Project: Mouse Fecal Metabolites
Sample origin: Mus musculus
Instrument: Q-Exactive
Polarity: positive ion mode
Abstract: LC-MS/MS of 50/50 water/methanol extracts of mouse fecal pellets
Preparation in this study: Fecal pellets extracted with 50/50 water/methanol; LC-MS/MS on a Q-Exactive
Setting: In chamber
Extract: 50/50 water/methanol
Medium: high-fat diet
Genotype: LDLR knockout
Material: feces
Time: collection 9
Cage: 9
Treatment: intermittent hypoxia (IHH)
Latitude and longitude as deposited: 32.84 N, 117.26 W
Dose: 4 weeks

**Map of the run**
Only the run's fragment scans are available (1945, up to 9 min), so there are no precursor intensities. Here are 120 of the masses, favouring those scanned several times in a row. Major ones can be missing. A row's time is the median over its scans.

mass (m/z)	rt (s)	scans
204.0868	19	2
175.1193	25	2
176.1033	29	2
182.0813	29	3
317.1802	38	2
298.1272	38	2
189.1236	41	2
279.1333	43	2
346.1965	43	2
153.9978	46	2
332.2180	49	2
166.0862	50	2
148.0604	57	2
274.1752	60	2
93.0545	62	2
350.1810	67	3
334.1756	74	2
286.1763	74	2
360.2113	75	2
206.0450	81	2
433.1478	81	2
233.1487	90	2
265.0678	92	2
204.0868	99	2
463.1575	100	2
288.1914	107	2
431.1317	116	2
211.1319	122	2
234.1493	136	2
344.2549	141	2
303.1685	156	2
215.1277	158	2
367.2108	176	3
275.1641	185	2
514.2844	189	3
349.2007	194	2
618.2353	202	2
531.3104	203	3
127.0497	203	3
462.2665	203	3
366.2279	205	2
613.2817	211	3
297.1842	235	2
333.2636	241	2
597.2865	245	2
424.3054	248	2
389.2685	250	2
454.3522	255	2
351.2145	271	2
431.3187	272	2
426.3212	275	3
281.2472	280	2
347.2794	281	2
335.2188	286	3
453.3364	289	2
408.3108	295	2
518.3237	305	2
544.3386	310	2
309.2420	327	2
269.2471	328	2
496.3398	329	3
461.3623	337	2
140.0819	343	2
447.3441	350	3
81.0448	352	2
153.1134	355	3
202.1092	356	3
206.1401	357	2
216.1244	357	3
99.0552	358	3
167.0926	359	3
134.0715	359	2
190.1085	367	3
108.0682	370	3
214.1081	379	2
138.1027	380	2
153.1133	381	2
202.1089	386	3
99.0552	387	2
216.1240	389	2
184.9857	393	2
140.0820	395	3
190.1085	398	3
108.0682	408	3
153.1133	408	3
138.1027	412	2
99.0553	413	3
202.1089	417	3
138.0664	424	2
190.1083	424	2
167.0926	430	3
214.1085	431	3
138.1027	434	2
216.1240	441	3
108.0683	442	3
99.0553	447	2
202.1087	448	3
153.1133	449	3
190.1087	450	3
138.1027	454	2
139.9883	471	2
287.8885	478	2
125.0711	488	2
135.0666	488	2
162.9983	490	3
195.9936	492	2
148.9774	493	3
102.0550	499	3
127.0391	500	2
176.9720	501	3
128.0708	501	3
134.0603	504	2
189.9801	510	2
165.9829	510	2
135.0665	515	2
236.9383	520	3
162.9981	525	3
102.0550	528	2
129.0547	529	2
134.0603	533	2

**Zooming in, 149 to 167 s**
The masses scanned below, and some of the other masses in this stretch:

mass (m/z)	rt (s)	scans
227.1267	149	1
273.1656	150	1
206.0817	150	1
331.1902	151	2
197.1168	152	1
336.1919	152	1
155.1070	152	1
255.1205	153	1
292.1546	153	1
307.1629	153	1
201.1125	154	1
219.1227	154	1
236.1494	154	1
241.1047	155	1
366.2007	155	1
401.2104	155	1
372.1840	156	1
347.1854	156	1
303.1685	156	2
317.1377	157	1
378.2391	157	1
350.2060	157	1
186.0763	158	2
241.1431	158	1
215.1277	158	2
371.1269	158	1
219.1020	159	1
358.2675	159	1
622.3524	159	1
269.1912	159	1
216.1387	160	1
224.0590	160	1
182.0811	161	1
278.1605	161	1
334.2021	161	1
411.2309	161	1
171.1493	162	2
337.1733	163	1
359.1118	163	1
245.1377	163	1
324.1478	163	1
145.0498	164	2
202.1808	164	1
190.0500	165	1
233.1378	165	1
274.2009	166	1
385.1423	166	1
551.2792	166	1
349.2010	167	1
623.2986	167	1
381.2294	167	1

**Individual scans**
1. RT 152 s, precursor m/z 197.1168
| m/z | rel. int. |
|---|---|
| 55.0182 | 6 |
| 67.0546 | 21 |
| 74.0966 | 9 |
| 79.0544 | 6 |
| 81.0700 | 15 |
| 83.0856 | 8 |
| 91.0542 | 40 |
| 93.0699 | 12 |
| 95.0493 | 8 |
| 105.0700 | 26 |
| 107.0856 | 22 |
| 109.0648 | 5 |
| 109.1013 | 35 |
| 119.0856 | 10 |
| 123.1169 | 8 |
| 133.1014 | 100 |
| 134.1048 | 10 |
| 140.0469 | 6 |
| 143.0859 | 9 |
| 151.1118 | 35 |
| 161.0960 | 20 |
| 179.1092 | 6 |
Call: Level 3: related to the [M+H]+ ion of Lychnopholic acid, C=C1CCC=C(C(=O)O)CC(O)C2C1CC2(C)C, with -C4H6 (-54.0470 Da). Ion C11H17O3+, neutral C11H16O3. Treat the relationship as a lead only.
Peaks: 67.0546: C5H7+; 79.0544: C6H7+; 91.0542: C7H7+; 93.0699: C7H9+; 95.0493: C6H7O+; 105.0700: C8H9+; 107.0856: C8H11+; 109.1013: C8H13+; 119.0856: C9H11+; 123.1169: C9H15+; 133.1014: C10H13+; 143.0859: C11H11+; 151.1118: C10H15O+; 161.0960: C11H13O+

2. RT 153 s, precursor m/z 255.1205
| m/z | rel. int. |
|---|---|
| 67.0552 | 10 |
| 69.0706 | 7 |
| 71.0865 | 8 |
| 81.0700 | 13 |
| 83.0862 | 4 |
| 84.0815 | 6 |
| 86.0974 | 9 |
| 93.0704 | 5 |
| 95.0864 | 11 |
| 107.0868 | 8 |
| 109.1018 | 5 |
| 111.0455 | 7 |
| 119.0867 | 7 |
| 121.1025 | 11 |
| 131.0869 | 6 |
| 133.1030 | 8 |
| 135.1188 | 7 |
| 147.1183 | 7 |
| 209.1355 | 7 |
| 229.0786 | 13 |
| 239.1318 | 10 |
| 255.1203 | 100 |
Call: Fragments with one fitting formula: 109.1018 C8H13+, 95.0864 C7H11+, 93.0704 C7H9+, 84.0815 C5H10N+, 83.0862 C6H11+, 81.0700 C6H9+, 71.0865 C5H11+, 69.0706 C5H9+, 67.0552 C5H7+. Commonly read as 84.0815 (lysine or pipecolate immonium), though other structures fit.

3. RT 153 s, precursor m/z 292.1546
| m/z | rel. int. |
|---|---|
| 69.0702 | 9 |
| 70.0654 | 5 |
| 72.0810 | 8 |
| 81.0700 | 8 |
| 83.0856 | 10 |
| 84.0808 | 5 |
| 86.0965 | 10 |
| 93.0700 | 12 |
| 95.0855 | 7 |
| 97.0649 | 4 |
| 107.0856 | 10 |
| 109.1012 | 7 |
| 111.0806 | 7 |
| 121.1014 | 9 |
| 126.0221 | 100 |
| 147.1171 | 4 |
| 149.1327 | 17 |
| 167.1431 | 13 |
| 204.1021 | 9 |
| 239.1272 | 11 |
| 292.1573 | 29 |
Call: Fragments with one fitting formula: 149.1327 C11H17+, 121.1014 C9H13+, 109.1012 C8H13+, 107.0856 C8H11+, 95.0855 C7H11+, 93.0700 C7H9+, 86.0965 C5H12N+, 83.0856 C6H11+, 81.0700 C6H9+, 72.0810 C4H10N+, 70.0654 C4H8N+, 69.0702 C5H9+.

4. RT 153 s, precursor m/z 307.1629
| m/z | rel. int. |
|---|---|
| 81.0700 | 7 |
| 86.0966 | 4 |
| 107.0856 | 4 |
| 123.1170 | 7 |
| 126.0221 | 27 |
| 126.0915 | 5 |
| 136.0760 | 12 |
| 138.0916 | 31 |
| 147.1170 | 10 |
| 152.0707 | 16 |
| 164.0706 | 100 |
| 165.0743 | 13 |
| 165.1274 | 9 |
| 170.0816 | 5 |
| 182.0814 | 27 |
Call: Ion formula probably C14H24N2NaO4+. This ion alone may not settle the call.
Peaks: 81.0700: C6H9+; 86.0966: C5H12N+; 107.0856: C8H11+; 123.1170: C9H15+; 126.0915: C7H12NO+; 136.0760: C8H10NO+; 138.0916: C8H12NO+; 147.1170: C11H15+; 152.0707: C8H10NO2+; 164.0706: C9H10NO2+; 165.1274: C11H17O+; 170.0816: C8H12NO3+; 182.0814: C9H12NO3+

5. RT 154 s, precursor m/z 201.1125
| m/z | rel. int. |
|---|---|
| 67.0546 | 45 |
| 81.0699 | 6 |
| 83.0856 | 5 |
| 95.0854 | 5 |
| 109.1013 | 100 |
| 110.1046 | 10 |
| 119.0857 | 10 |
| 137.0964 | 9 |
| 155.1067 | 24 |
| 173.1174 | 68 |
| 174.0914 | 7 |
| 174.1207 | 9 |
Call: Tentatively Camphoric acid, CC1(C(=O)O)CCC(C(=O)O)C1(C)C (C10H16O4, [M+H]+).
Possible structures for C10H16O4 [M+H]+ (probability): Camphoric acid, CC1(C(=O)O)CCC(C(=O)O)C1(C)C (62%); something else (38%)
Peaks: 67.0546: C5H7+; 81.0699: C6H9+; 83.0856: C6H11+; 95.0854: C7H11+; 109.1013: C8H13+; 119.0857: C9H11+; 137.0964: C9H13O+; 155.1067: C9H15O2+; 173.1174: C9H17O3+

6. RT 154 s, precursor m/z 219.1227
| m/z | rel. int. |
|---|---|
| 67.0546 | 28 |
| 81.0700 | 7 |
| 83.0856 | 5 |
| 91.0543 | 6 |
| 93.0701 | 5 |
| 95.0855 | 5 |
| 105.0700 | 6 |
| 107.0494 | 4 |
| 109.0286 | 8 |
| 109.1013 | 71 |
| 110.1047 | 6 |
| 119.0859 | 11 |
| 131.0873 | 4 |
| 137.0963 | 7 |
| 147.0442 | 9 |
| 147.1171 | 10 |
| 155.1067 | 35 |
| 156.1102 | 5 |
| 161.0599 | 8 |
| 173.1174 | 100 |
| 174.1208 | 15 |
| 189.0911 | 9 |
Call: Tentatively 2-Hydroxydecanedioic acid, O=C(O)CCCCCCCC(O)C(=O)O (C10H18O5, [M+H]+).
Possible structures for C10H18O5 [M+H]+ (probability): 2-Hydroxydecanedioic acid, O=C(O)CCCCCCCC(O)C(=O)O (55%); something else (45%)
Peaks: 67.0546: C5H7+; 81.0700: C6H9+; 83.0856: C6H11+; 91.0543: C7H7+; 93.0701: C7H9+; 95.0855: C7H11+; 105.0700: C8H9+; 107.0494: C7H7O+; 109.0286: C6H5O2+; 109.1013: C8H13+; 119.0859: C9H11+; 137.0963: C9H13O+; 155.1067: C9H15O2+; 173.1174: C9H17O3+

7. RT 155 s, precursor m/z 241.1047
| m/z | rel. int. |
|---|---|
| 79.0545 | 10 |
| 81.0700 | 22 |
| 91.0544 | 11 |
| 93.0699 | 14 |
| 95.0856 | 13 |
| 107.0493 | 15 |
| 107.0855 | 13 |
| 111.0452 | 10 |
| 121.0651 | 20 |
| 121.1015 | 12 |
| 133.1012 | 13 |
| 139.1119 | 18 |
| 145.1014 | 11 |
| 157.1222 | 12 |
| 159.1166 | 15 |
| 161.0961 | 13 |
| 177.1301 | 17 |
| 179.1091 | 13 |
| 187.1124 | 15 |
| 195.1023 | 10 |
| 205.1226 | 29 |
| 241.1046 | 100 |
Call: Comes out with scan 6, and the two masses fit one molecule, C10H18O5, as [M+H]+ there and [M+Na]+ here. Going by this scan only: Fragments with one fitting formula: 95.0856 C7H11+, 91.0544 C7H7+, 81.0700 C6H9+, 79.0545 C6H7+. Commonly read as 91.0544 (benzyl or tropylium), though other structures fit.

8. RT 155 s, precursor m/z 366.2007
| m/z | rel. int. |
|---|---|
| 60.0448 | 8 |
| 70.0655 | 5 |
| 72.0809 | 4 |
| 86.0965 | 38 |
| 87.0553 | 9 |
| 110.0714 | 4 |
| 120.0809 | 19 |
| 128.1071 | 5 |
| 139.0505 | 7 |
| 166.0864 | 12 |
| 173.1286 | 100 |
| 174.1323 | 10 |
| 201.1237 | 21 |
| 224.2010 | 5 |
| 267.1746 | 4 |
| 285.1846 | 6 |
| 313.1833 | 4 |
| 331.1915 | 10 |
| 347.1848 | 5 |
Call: C18H28N3O5+; most likely C18H27N3O5 as [M+H]+. No structure assigned. Likely class: Polypeptides.
Possible structures for C18H27N3O5 [M+H]+ (probability): Ser-Ile-Phe, CCC(C)C(NC(=O)C(N)CO)C(=O)NC(Cc1ccccc1)C(=O)O (23%); Ser-Leu-Phe, CC(C)CC(NC(=O)C(N)CO)C(=O)NC(Cc1ccccc1)C(=O)O (13%); something else (64%)
Peaks: 60.0448: C2H6NO+; 70.0655: C4H8N+; 72.0809: C4H10N+; 86.0965: C5H12N+; 87.0553: C3H7N2O+; 110.0714: C5H8N3+; 120.0809: C8H10N+; 128.1071: C7H14NO+; 139.0505: C6H7N2O2+; 166.0864: C9H12NO2+; 173.1286: C8H17N2O2+; 201.1237: C9H17N2O3+; 224.2010: C14H26NO+

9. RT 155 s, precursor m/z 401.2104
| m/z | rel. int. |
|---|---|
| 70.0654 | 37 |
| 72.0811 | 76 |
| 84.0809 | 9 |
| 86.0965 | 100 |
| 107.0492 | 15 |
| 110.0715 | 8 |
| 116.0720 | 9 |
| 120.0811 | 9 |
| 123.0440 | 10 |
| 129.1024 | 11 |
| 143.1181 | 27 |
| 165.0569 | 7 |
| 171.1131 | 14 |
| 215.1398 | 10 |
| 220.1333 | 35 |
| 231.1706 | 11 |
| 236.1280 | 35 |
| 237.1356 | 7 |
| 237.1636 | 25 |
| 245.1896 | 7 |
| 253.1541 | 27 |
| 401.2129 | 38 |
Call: Fragments with one fitting formula: 120.0811 C8H10N+, 86.0965 C5H12N+, 84.0809 C5H10N+, 72.0811 C4H10N+, 70.0654 C4H8N+. Commonly read as 86.0965 (leucine or isoleucine immonium), 70.0654 (proline immonium), though other structures fit. Candidate ion formulas, none certain: C19H33N2O5S+ 0.22.

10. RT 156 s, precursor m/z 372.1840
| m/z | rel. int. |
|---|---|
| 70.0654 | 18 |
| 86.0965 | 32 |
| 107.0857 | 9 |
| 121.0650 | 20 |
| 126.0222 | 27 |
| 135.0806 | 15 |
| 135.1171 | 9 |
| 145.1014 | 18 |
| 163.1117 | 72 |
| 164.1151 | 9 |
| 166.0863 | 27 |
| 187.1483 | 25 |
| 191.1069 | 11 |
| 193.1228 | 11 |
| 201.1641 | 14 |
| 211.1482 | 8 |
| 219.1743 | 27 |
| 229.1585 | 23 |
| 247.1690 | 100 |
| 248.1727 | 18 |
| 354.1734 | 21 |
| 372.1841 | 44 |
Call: C18H30NO5S+; most likely C18H29NO5S as [M+H]+. No structure assigned.
Peaks: 70.0654: C4H8N+; 86.0965: C5H12N+; 107.0857: C8H11+; 121.0650: C8H9O+; 126.0222: C2H8NO3S+; 135.0806: C9H11O+; 135.1171: C10H15+; 145.1014: C11H13+; 163.1117: C11H15O+; 166.0863: C9H12NO2+; 187.1483: C14H19+; 191.1069: C12H15O2+; 193.1228: C12H17O2+; 201.1641: C15H21+; 211.1482: C16H19+; 219.1743: C15H23O+; 229.1585: C16H21O+; 247.1690: C16H23O2+; 354.1734: C18H28NO4S+; 372.1841: C18H30NO5S+ precursor

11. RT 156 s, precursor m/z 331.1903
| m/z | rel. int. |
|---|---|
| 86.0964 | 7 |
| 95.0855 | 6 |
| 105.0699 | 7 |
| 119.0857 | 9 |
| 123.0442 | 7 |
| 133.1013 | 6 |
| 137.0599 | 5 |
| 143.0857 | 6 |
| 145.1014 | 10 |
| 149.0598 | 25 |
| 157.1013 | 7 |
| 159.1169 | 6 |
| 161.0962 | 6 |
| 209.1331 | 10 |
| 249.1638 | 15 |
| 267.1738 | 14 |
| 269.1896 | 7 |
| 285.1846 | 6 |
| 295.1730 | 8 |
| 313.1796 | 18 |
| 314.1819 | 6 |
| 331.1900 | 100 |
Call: Formula only (level 4): ion C20H27O4+; adduct uncertain.
Peaks: 95.0855: C7H11+; 105.0699: C8H9+; 119.0857: C9H11+; 123.0442: C7H7O2+; 133.1013: C10H13+; 137.0599: C8H9O2+; 143.0857: C11H11+; 145.1014: C11H13+; 149.0598: C9H9O2+; 157.1013: C12H13+; 159.1169: C12H15+; 161.0962: C11H13O+; 209.1331: C16H17+; 249.1638: C19H21+; 267.1738: C19H23O+; 269.1896: C19H25O+; 285.1846: C19H25O2+; 313.1796: C20H25O3+; 331.1900: C20H27O4+ precursor

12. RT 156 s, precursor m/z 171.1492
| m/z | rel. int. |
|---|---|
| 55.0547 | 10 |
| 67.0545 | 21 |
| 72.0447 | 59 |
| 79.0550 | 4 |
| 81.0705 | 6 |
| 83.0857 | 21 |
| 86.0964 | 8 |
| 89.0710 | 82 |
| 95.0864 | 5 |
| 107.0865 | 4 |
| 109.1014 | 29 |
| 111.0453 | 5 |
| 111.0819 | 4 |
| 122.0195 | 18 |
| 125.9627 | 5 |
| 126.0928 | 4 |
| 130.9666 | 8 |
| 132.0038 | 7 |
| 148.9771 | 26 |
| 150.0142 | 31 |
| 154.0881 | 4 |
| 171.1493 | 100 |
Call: Tentatively 3-Cyclohexyl-1,1-dimethylurea, CN(C)C(=O)NC1CCCCC1 (C9H18N2O, [M+H]+).
Possible structures for C9H18N2O [M+H]+ (probability): 3-Cyclohexyl-1,1-dimethylurea, CN(C)C(=O)NC1CCCCC1 (61%); something else (39%)
Peaks: 55.0547: C4H7+; 67.0545: C5H7+; 72.0447: C3H6NO+; 79.0550: C6H7+; 81.0705: C6H9+; 83.0857: C6H11+; 86.0964: C5H12N+; 89.0710: C3H9N2O+; 95.0864: C7H11+; 107.0865: C8H11+; 109.1014: C8H13+; 171.1493: C9H19N2O+ precursor

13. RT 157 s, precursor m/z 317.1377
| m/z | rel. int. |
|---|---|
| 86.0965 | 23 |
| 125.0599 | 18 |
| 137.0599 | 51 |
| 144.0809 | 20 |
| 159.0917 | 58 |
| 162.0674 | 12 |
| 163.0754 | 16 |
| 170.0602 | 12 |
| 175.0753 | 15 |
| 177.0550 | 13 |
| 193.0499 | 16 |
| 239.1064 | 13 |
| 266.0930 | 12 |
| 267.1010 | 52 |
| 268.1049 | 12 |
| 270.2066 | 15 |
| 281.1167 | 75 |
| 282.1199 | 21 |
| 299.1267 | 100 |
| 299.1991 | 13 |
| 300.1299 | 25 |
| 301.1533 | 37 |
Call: Precursor loses H2O to 299.1267, 2 H2O to 281.1167. Fragments with one fitting formula: 159.0917 C10H11N2+, 144.0809 C10H10N+, 86.0965 C5H12N+. Commonly read as 159.0917 (tryptophan immonium), 86.0965 (leucine or isoleucine immonium), though other structures fit. Candidate ion formulas, none certain: C12H22N4O4P+ 0.45.

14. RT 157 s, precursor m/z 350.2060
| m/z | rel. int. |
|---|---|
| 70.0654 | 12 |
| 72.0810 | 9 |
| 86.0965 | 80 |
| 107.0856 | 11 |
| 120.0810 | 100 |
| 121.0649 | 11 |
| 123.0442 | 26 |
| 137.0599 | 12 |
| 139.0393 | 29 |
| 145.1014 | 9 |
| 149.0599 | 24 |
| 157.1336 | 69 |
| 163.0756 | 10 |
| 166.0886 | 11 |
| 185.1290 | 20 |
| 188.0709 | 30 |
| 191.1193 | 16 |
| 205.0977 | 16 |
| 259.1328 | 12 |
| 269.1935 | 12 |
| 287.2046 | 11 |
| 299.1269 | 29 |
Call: C18H28N3O4+; most likely C18H27N3O4 as [M+H]+. No structure assigned. This scan alone may not settle the call.
Possible structures for C18H27N3O4 [M+H]+ (probability): Ala-Ile-Phe, CCC(C)C(NC(=O)C(C)N)C(=O)NC(Cc1ccccc1)C(=O)O (7%); Leu-Ala-Phe, CC(C)CC(N)C(=O)NC(C)C(=O)NC(Cc1ccccc1)C(=O)O (4%); something else (89%)
Peaks: 70.0654: C4H8N+; 72.0810: C4H10N+; 86.0965: C5H12N+; 107.0856: C8H11+; 120.0810: C8H10N+; 121.0649: C8H9O+; 123.0442: C7H7O2+; 137.0599: C8H9O2+; 139.0393: C7H7O3+; 145.1014: C11H13+; 149.0599: C9H9O2+; 157.1336: C8H17N2O+; 163.0756: C10H11O2+; 185.1290: C9H17N2O2+; 188.0709: C11H10NO2+; 205.0977: C11H13N2O2+; 259.1328: C16H19O3+

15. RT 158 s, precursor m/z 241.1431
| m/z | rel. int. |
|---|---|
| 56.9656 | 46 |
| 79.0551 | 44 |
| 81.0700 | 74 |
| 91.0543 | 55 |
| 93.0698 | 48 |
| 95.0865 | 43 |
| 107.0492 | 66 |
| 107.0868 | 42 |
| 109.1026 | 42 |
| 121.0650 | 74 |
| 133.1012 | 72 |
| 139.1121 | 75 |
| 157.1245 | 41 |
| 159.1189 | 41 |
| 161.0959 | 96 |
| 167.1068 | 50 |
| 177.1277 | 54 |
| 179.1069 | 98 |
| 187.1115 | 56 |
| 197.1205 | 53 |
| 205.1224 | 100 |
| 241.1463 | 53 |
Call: Precursor loses 2 H2O to 205.1224, 3 H2O to 187.1115, CH2O2 + H2O to 177.1277, C6H10O4 to 95.0865. Fragments with one fitting formula: 139.1121 C9H15O+, 133.1012 C10H13+, 95.0865 C7H11+, 93.0698 C7H9+, 91.0543 C7H7+, 81.0700 C6H9+, 79.0551 C6H7+. Commonly read as 91.0543 (benzyl or tropylium), though other structures fit.

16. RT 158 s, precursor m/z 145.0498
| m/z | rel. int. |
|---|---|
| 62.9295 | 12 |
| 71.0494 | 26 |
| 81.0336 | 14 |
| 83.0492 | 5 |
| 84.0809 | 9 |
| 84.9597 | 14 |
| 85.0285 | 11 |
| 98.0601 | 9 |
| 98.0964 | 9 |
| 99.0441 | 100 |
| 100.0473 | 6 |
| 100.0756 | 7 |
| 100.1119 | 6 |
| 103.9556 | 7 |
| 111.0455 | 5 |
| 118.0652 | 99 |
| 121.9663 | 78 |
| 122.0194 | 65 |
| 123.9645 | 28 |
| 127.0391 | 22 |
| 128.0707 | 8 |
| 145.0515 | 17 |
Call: The ion is C6H9O4+. Some main peaks are unassigned, so the spectrum may be mixed.

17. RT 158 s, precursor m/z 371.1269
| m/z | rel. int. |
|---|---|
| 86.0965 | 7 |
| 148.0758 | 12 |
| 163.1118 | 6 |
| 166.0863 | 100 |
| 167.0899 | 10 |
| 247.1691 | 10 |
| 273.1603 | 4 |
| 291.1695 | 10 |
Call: Fragments with one fitting formula: 86.0965 C5H12N+. Candidate ion formulas, none certain: C16H23N2O6S+ 0.13.

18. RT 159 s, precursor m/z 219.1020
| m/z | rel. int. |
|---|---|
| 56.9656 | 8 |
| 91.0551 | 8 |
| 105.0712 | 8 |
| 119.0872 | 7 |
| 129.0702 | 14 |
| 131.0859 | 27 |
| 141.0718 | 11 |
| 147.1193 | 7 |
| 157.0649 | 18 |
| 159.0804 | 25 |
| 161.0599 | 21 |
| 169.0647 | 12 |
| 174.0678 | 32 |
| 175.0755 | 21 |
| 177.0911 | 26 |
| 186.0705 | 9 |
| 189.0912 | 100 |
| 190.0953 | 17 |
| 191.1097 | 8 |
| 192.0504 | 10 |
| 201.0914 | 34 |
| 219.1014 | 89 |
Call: The ion is C13H15O3+.
Peaks: 91.0551: C7H7+; 129.0702: C10H9+; 131.0859: C10H11+; 157.0649: C11H9O+; 159.0804: C11H11O+; 161.0599: C10H9O2+; 169.0647: C12H9O+; 174.0678: C11H10O2+•; 175.0755: C11H11O2+; 177.0911: C11H13O2+; 189.0912: C12H13O2+; 201.0914: C13H13O2+; 219.1014: C13H15O3+ precursor

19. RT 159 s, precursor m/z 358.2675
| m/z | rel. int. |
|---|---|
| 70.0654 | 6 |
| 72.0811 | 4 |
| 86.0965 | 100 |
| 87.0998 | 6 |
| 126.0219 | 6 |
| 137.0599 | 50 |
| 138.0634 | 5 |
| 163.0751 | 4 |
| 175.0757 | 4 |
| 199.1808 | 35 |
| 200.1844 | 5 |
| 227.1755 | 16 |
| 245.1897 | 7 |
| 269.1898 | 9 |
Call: C18H36N3O4+; most likely C18H35N3O4 as [M+H]+. No structure assigned.
Possible structures for C18H35N3O4 [M+H]+ (probability): Leu-leu-leu, CC(C)CC(N)C(=O)NC(CC(C)C)C(=O)NC(CC(C)C)C(=O)O (12%); Leu-Leu-Ile, CCC(C)C(NC(=O)C(CC(C)C)NC(=O)C(N)CC(C)C)C(=O)O (5%); Ile-Ile-Ile, CCC(C)C(N)C(=O)NC(C(=O)NC(C(=O)O)C(C)CC)C(C)CC (4%); Leu-Ile-Leu, CCC(C)C(NC(=O)C(N)CC(C)C)C(=O)NC(CC(C)C)C(=O)O (4%); Ile-Ile-Leu, CCC(C)C(N)C(=O)NC(C(=O)NC(CC(C)C)C(=O)O)C(C)CC (3%); something else (72%)
Peaks: 70.0654: C4H8N+; 72.0811: C4H10N+; 86.0965: C5H12N+; 137.0599: C8H9O2+; 163.0751: C10H11O2+; 175.0757: C11H11O2+; 199.1808: C11H23N2O+; 227.1755: C12H23N2O2+; 245.1897: C17H25O+

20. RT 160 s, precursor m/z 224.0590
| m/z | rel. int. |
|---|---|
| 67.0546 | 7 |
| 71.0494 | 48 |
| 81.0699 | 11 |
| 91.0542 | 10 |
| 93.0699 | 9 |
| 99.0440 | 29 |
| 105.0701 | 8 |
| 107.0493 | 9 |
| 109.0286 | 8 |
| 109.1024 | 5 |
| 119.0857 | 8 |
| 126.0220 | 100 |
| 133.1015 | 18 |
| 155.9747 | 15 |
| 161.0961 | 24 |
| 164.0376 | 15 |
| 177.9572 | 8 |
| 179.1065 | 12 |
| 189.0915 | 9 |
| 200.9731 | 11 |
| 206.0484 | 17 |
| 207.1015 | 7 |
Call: C7H14NO5S+; most likely C7H13NO5S as [M+H]+. No structure assigned.
Possible structures for C7H13NO5S [M+H]+ (probability): 2-(4-oxopentanoylamino)ethanesulfonic acid, CC(=O)CCC(=O)NCCS(=O)(=O)O (in silico) (13%); something else (87%)
Peaks: 67.0546: C5H7+; 71.0494: C4H7O+; 81.0699: C6H9+; 91.0542: C7H7+; 93.0699: C7H9+; 99.0440: C5H7O2+; 107.0493: C7H7O+; 109.0286: C6H5O2+; 126.0220: C2H8NO3S+; 164.0376: C5H10NO3S+; 206.0484: C7H12NO4S+

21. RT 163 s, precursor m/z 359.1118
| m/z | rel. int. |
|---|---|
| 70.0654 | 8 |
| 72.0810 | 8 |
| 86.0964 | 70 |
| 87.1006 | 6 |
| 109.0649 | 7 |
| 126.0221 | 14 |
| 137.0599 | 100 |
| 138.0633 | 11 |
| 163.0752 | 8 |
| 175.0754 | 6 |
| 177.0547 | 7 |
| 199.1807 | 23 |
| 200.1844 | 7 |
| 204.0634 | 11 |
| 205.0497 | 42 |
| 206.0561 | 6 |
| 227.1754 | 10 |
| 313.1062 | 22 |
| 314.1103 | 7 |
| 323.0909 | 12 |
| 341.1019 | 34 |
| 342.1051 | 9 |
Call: Precursor loses H2O to 341.1019, 2 H2O to 323.0909, CH2O2 to 313.1062. Fragments with one fitting formula: 86.0964 C5H12N+, 72.0810 C4H10N+, 70.0654 C4H8N+. Commonly read as 86.0964 (leucine or isoleucine immonium), though other structures fit.

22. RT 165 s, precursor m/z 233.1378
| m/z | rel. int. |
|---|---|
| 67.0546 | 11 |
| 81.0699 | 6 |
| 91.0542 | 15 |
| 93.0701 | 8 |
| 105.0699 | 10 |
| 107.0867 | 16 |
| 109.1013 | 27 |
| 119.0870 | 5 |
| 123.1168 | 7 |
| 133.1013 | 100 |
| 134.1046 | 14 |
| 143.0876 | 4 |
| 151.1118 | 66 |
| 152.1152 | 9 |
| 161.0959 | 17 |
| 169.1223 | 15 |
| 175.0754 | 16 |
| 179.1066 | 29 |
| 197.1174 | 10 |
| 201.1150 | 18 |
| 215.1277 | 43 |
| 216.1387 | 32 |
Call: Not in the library, but it fragments like Hydroxysebacic acid (O=C(O)CCCCCCC(O)CC(=O)O) offset by +14.0157 = +CH2. That gives C11H20O5 ([M+H]+). The scaffold is a hypothesis.
Peaks: 67.0546: C5H7+; 81.0699: C6H9+; 91.0542: C7H7+; 93.0701: C7H9+; 105.0699: C8H9+; 109.1013: C8H13+; 123.1168: C9H15+; 133.1013: C10H13+; 151.1118: C10H15O+; 161.0959: C11H13O+; 169.1223: C10H17O2+; 179.1066: C11H15O2+; 197.1174: C11H17O3+; 215.1277: C11H19O4+

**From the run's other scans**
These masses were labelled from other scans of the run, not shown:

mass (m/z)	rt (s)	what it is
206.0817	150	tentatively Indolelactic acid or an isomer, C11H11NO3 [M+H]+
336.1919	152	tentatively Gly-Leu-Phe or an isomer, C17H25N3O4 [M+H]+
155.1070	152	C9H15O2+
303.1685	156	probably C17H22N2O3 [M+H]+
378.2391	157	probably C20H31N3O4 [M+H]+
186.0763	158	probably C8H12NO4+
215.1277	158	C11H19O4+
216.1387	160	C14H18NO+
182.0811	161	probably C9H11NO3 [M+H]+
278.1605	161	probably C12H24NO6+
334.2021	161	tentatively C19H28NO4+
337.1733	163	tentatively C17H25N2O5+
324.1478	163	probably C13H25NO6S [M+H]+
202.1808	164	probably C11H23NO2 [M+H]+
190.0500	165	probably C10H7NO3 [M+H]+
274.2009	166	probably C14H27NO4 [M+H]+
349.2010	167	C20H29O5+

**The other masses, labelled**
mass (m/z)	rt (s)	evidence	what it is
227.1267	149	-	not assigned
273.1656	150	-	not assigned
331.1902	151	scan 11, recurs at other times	C20H27O4+ (perhaps background, or a peak's tail)
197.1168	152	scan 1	probably C11H16O3 [M+H]+
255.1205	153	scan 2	not assigned
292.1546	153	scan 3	not assigned
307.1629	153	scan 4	tentatively C14H24N2NaO4+
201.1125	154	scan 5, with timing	tentatively Camphoric acid, C10H16O4 [M+H]+, though it may just be [M+H-H2O]+ of the molecule that gives 219.1227 (tentatively 2-Hydroxydecanedioic acid)
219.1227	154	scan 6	tentatively 2-Hydroxydecanedioic acid, C10H18O5 [M+H]+
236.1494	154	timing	probably [M+NH4]+ of the molecule that gives 219.1227 (tentatively 2-Hydroxydecanedioic acid)
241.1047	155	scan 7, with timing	probably [M+Na]+ of the molecule that gives 219.1227 (tentatively 2-Hydroxydecanedioic acid)
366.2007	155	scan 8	probably C18H27N3O5 [M+H]+
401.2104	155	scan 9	not assigned
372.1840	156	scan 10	probably C18H29NO5S [M+H]+
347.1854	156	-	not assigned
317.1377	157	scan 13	not assigned
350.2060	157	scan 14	probably C18H27N3O4 [M+H]+
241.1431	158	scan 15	not assigned
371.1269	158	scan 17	not assigned
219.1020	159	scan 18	C13H15O3+
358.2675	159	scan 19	probably C18H35N3O4 [M+H]+
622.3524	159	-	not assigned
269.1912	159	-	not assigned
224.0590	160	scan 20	probably C7H13NO5S [M+H]+
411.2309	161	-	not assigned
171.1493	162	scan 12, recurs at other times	tentatively 3-Cyclohexyl-1,1-dimethylurea, C9H18N2O [M+H]+ (perhaps background, or a peak's tail)
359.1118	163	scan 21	not assigned
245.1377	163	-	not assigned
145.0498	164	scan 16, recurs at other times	probably C6H9O4+ (the spectrum may be mixed) (perhaps background, or a peak's tail)
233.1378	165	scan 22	probably C11H20O5 [M+H]+
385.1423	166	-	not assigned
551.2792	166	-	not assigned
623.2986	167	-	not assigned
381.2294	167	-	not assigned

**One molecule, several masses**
- At 154 s, 3 masses probably come from one molecule, tentatively 2-Hydroxydecanedioic acid (C10H18O5): 219.1227 [M+H]+, 241.1047 [M+Na]+ and 236.1494 [M+NH4]+.